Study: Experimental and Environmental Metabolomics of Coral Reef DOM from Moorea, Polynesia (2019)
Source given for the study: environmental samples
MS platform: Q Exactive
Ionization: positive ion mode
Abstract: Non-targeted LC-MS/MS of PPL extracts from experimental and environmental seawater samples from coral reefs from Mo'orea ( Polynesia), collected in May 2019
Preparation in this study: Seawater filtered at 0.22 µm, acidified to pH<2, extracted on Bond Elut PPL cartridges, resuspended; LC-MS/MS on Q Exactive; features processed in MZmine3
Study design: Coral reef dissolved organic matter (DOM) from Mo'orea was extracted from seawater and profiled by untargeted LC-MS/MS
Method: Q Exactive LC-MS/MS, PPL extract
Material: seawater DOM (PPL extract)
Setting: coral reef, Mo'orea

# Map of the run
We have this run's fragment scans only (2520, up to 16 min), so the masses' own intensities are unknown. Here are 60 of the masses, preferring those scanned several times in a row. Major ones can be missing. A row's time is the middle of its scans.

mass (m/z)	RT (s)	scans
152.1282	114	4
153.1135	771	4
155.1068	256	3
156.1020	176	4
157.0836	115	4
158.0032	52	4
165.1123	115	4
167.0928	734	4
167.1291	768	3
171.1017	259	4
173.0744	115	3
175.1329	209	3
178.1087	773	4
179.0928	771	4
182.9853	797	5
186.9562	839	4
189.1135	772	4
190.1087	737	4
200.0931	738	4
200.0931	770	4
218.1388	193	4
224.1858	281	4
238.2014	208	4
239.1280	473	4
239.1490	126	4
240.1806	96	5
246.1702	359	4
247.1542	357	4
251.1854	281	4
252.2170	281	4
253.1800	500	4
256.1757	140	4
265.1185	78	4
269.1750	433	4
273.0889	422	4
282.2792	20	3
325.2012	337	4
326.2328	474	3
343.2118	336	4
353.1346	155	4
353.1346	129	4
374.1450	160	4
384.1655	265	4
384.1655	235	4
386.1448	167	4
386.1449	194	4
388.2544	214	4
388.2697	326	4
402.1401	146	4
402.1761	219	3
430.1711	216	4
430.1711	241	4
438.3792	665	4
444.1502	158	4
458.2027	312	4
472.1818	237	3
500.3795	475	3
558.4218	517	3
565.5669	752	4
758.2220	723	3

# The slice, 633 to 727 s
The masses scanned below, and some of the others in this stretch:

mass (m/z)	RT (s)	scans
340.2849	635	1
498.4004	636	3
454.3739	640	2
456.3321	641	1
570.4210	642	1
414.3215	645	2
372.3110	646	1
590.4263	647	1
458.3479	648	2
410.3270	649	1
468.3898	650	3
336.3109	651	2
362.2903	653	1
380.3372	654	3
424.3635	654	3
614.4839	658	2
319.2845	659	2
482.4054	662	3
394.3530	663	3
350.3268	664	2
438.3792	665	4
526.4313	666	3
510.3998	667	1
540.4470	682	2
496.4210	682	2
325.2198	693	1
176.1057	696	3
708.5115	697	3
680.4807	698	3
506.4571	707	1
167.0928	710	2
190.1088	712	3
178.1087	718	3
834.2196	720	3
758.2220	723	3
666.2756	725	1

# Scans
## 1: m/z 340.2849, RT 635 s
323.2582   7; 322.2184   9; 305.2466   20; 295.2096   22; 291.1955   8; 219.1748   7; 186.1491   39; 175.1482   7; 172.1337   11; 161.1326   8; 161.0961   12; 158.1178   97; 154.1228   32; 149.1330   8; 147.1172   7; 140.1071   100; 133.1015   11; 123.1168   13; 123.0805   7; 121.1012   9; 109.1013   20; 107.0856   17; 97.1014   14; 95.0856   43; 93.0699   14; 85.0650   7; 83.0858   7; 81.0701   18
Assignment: Composition C20H38NO3+; not identified further. Estimated probability 1.00.
Peak assignments: 323.2582 = C20H35O3+ (loss of NH3); 186.1491 = C10H20NO2+; 175.1482 = C13H19+; 172.1337 = C9H18NO2+; 161.1326 = C12H17+; 161.0961 = C11H13O+; 158.1178 = C8H16NO2+; 154.1228 = C9H16NO+; 149.1330 = C11H17+; 147.1172 = C11H15+; 140.1071 = C8H14NO+; 133.1015 = C10H13+; 123.1168 = C9H15+; 123.0805 = C8H11O+; 109.1013 = C8H13+; 107.0856 = C8H11+; 97.1014 = C7H13+; 95.0856 = C7H11+; 93.0699 = C7H9+; 85.0650 = C5H9O+; 83.0858 = C6H11+; 81.0701 = C6H9+

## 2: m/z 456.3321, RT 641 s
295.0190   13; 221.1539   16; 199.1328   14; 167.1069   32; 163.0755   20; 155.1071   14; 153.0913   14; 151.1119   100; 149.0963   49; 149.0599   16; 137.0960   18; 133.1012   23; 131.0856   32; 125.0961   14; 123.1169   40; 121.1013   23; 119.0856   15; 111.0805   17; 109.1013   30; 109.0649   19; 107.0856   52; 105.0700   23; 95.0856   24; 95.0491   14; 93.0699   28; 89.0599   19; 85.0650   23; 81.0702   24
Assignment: Tentative composition C25H46NO6+. Estimated probability 0.77.
Peak assignments: 221.1539 = C14H21O2+; 199.1328 = C11H19O3+; 167.1069 = C10H15O2+; 163.0755 = C10H11O2+; 155.1071 = C9H15O2+; 153.0913 = C9H13O2+; 151.1119 = C10H15O+; 149.0963 = C10H13O+; 149.0599 = C9H9O2+; 137.0960 = C9H13O+; 133.1012 = C10H13+; 131.0856 = C10H11+; 125.0961 = C8H13O+; 123.1169 = C9H15+; 119.0856 = C9H11+; 111.0805 = C7H11O+; 109.1013 = C8H13+; 109.0649 = C7H9O+; 107.0856 = C8H11+; 105.0700 = C8H9+; 95.0856 = C7H11+; 95.0491 = C6H7O+; 93.0699 = C7H9+; 85.0650 = C5H9O+; 81.0702 = C6H9+

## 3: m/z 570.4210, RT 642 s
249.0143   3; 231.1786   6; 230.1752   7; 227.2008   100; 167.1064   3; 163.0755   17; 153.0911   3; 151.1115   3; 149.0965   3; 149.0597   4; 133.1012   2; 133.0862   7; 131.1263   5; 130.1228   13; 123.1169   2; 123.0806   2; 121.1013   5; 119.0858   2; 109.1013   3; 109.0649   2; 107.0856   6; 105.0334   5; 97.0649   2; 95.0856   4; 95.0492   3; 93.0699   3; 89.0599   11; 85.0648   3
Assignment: Ion C28H60NO10+, likely [M+NH4]+ of C28H56O10; structure open. Estimated probability 0.97.
Ranked candidates for C28H56O10 [M+NH4]+: 49% CCCCCCCCCCCC(=O)OCCOCCOCCOCCOCCOCCOCCOCCO; 51% none of these
Peak assignments: 230.1752 = C12H24NO3+; 227.2008 = C14H27O2+; 163.0755 = C10H11O2+; 133.0862 = C6H13O3+; 107.0856 = C8H11+; 105.0334 = C7H5O+; 89.0599 = C4H9O2+

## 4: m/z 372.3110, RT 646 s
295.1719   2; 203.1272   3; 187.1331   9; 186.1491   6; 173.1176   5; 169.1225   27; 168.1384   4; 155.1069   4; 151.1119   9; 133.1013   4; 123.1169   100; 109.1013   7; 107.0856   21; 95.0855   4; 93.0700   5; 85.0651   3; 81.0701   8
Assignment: Composition C21H42NO4+; not identified further. Estimated probability 0.98.
Peak assignments: 187.1331 = C10H19O3+; 186.1491 = C10H20NO2+; 173.1176 = C9H17O3+; 169.1225 = C10H17O2+; 151.1119 = C10H15O+; 133.1013 = C10H13+; 123.1169 = C9H15+; 109.1013 = C8H13+; 107.0856 = C8H11+; 95.0855 = C7H11+; 93.0700 = C7H9+; 81.0701 = C6H9+

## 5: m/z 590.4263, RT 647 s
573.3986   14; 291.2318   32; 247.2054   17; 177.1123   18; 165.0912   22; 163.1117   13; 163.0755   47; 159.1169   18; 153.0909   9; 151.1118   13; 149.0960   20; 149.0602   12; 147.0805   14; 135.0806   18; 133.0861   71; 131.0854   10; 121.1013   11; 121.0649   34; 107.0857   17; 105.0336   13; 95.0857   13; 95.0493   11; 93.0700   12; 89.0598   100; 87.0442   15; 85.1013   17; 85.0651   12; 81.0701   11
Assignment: Composition C31H60NO9+; not identified further. Estimated probability 1.00.
Peak assignments: 573.3986 = C31H57O9+ (loss of NH3); 291.2318 = C19H31O2+; 247.2054 = C17H27O+; 165.0912 = C10H13O2+; 163.1117 = C11H15O+; 163.0755 = C10H11O2+; 159.1169 = C12H15+; 153.0909 = C9H13O2+; 151.1118 = C10H15O+; 149.0960 = C10H13O+; 149.0602 = C9H9O2+; 147.0805 = C10H11O+; 135.0806 = C9H11O+; 131.0854 = C10H11+; 121.0649 = C8H9O+; 107.0857 = C8H11+; 105.0336 = C7H5O+; 95.0857 = C7H11+; 95.0493 = C6H7O+; 93.0700 = C7H9+; 87.0442 = C4H7O2+; 85.1013 = C6H13+; 85.0651 = C5H9O+; 81.0701 = C6H9+

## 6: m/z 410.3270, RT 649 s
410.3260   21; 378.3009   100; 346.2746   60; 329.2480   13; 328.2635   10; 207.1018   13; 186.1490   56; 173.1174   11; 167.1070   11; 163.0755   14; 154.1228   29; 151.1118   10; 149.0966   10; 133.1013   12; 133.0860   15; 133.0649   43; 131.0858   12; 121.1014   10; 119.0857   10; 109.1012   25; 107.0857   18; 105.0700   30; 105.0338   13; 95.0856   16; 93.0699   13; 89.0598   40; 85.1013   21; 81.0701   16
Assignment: Composition C24H44NO4+; not identified further. Estimated probability 0.93.
Peak assignments: 410.3260 = precursor; 378.3009 = C23H40NO3+ (loss of CH4O); 346.2746 = C22H36NO2+; 329.2480 = C22H33O2+; 328.2635 = C22H34NO+; 207.1018 = C12H15O3+; 186.1490 = C10H20NO2+; 173.1174 = C9H17O3+; 167.1070 = C10H15O2+; 163.0755 = C10H11O2+; 154.1228 = C9H16NO+; 151.1118 = C10H15O+; 149.0966 = C10H13O+; 133.1013 = C10H13+; 133.0649 = C9H9O+; 131.0858 = C10H11+; 119.0857 = C9H11+; 109.1012 = C8H13+; 107.0857 = C8H11+; 105.0700 = C8H9+; 105.0338 = C7H5O+; 95.0856 = C7H11+; 93.0699 = C7H9+; 85.1013 = C6H13+; 81.0701 = C6H9+

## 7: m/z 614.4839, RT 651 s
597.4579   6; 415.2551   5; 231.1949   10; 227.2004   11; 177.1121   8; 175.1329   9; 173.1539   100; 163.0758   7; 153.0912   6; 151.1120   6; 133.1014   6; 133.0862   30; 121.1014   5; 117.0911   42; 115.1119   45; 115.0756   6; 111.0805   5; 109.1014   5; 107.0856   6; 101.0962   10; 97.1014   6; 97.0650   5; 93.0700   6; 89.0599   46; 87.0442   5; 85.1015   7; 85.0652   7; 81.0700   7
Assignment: Ion C31H68NO10+, likely [M+NH4]+ of C31H64O10; structure open. Estimated probability 0.94. Class: Organooxygen compounds.
Ranked candidates for C31H64O10 [M+NH4]+: 43% CCCCOCC(C)OCC(C)OCC(C)OCC(C)OCC(C)OCC(C)OCC(C)OCC(C)OCC(C)O; 14% CCCCOC(C)COC(C)COC(C)COC(C)COC(C)COC(C)COC(C)COC(C)COC(C)CO; 43% none of these
Peak assignments: 597.4579 = C31H65O10+ (loss of NH3); 415.2551 = C18H39O10+; 231.1949 = C13H27O3+; 227.2004 = C14H27O2+; 177.1121 = C8H17O4+; 175.1329 = C9H19O3+; 173.1539 = C10H21O2+; 163.0758 = C10H11O2+; 153.0912 = C9H13O2+; 151.1120 = C10H15O+; 133.1014 = C10H13+; 133.0862 = C6H13O3+; 117.0911 = C6H13O2+; 115.1119 = C7H15O+; 115.0756 = C6H11O2+; 111.0805 = C7H11O+; 109.1014 = C8H13+; 107.0856 = C8H11+; 101.0962 = C6H13O+; 97.1014 = C7H13+; 97.0650 = C6H9O+; 93.0700 = C7H9+; 89.0599 = C4H9O2+; 87.0442 = C4H7O2+; 85.1015 = C6H13+; 85.0652 = C5H9O+; 81.0700 = C6H9+

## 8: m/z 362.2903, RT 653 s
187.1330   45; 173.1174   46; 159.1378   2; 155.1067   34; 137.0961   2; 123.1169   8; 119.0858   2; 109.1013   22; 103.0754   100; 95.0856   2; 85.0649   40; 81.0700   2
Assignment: Ion C19H40NO5+, likely [M+NH4]+ of C19H36O5; structure open. Estimated probability 0.84.
Peak assignments: 187.1330 = C10H19O3+; 173.1174 = C9H17O3+; 155.1067 = C9H15O2+; 123.1169 = C9H15+; 109.1013 = C8H13+; 103.0754 = C5H11O2+; 85.0649 = C5H9O+

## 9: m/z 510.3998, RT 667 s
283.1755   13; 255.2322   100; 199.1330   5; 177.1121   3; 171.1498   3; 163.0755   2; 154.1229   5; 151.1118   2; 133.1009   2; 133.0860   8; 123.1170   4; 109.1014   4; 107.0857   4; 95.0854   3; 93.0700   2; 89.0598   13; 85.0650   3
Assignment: Ion C26H56NO8+, likely [M+NH4]+ of C26H52O8; structure open. Estimated probability 0.94.
Peak assignments: 283.1755 = C12H27O7+; 255.2322 = C16H31O2+; 199.1330 = C11H19O3+; 154.1229 = C9H16NO+; 133.0860 = C6H13O3+; 89.0598 = C4H9O2+

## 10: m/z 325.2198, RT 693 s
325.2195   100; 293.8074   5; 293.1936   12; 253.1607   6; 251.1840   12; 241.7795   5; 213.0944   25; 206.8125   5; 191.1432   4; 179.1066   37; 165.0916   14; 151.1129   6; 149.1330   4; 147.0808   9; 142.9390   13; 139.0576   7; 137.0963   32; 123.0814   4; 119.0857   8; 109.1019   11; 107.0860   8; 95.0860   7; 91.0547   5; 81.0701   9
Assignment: Candidate ion formulas, none certain: C19H33O2S+ 0.57. If right, neutral C19H32O2S, [M+H]+. If C19H33O2S+: assigned ions: 293.1936 C18H29OS+, 251.1840 C16H27S+, 213.0944 C11H17O2S+, 191.1432 C13H19O+, 179.1066 C11H15O2+, 165.0916 C10H13O2+, 151.1129 C10H15O+, 149.1330 C11H17+, 147.0808 C10H11O+, 139.0576 C8H11S+, 137.0963 C9H13O+, 123.0814 C8H11O+, 119.0857 C9H11+, 109.1019 C8H13+, 107.0860 C8H11+, 95.0860 C7H11+, 91.0547 C7H7+, 81.0701 C6H9+. Losses from the precursor: CH4O to 293.1936.

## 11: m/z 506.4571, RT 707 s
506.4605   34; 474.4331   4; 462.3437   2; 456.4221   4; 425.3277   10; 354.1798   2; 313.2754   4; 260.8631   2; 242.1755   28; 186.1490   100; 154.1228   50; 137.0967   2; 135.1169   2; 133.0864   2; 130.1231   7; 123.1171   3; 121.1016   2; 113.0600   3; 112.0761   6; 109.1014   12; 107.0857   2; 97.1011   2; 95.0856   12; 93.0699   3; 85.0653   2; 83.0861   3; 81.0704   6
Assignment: Ion C32H60NO3+, likely [M+H]+ of C32H59NO3; structure open. Estimated probability 0.87.
Ranked candidates for C32H59NO3 [M+H]+: 20% CCCCCCCCC=CCCCCCCCCCCCC(=O)NCC1(CC(=O)OC)CCCCC1 (in silico); 80% none of these
Peak assignments: 506.4605 = precursor; 242.1755 = C13H24NO3+; 186.1490 = C10H20NO2+; 154.1228 = C9H16NO+; 130.1231 = C7H16NO+; 112.0761 = C6H10NO+; 109.1014 = C8H13+; 95.0856 = C7H11+; 81.0704 = C6H9+

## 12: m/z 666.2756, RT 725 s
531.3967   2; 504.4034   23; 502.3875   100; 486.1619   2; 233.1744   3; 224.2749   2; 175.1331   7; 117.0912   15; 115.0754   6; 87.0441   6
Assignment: Fragments with one fitting formula: 117.0912 C6H13O2+, 115.0754 C6H11O2+, 87.0441 C4H7O2+.

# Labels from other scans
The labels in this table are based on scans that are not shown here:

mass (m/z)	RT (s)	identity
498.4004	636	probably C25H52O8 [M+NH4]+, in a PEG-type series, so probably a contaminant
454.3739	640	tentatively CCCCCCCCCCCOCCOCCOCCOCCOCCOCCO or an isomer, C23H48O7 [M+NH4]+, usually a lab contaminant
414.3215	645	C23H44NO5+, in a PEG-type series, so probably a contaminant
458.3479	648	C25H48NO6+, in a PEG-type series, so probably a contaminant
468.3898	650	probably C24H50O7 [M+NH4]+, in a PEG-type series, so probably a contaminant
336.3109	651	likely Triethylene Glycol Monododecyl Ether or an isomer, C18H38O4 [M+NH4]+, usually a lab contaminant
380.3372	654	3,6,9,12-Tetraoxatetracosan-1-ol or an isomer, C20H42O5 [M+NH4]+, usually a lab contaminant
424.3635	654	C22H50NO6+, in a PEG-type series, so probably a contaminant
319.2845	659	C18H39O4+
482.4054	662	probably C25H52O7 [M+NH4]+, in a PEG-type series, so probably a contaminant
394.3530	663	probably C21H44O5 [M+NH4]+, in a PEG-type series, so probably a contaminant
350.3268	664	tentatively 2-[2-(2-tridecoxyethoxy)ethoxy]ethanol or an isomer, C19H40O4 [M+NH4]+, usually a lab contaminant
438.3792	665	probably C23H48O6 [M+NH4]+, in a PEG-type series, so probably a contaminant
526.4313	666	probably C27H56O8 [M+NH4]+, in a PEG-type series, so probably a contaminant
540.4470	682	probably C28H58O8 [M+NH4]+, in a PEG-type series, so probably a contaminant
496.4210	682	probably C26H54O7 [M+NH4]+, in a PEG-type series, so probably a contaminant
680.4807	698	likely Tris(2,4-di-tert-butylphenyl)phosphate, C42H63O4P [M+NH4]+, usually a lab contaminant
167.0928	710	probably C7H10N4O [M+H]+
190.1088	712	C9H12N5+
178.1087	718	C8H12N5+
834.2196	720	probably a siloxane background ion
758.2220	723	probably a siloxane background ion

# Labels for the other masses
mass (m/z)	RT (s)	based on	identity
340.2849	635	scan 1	C20H38NO3+
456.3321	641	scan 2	tentatively C25H46NO6+
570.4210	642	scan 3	probably C28H56O10 [M+NH4]+
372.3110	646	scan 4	C21H42NO4+
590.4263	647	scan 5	C31H60NO9+, in a PEG-type series, so probably a contaminant
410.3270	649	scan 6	C24H44NO4+
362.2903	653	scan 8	probably C19H36O5 [M+NH4]+
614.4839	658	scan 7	probably C31H64O10 [M+NH4]+
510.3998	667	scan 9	probably C26H52O8 [M+NH4]+
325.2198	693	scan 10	unknown
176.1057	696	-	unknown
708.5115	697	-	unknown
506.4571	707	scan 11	probably C32H59NO3 [M+H]+
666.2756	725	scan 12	unknown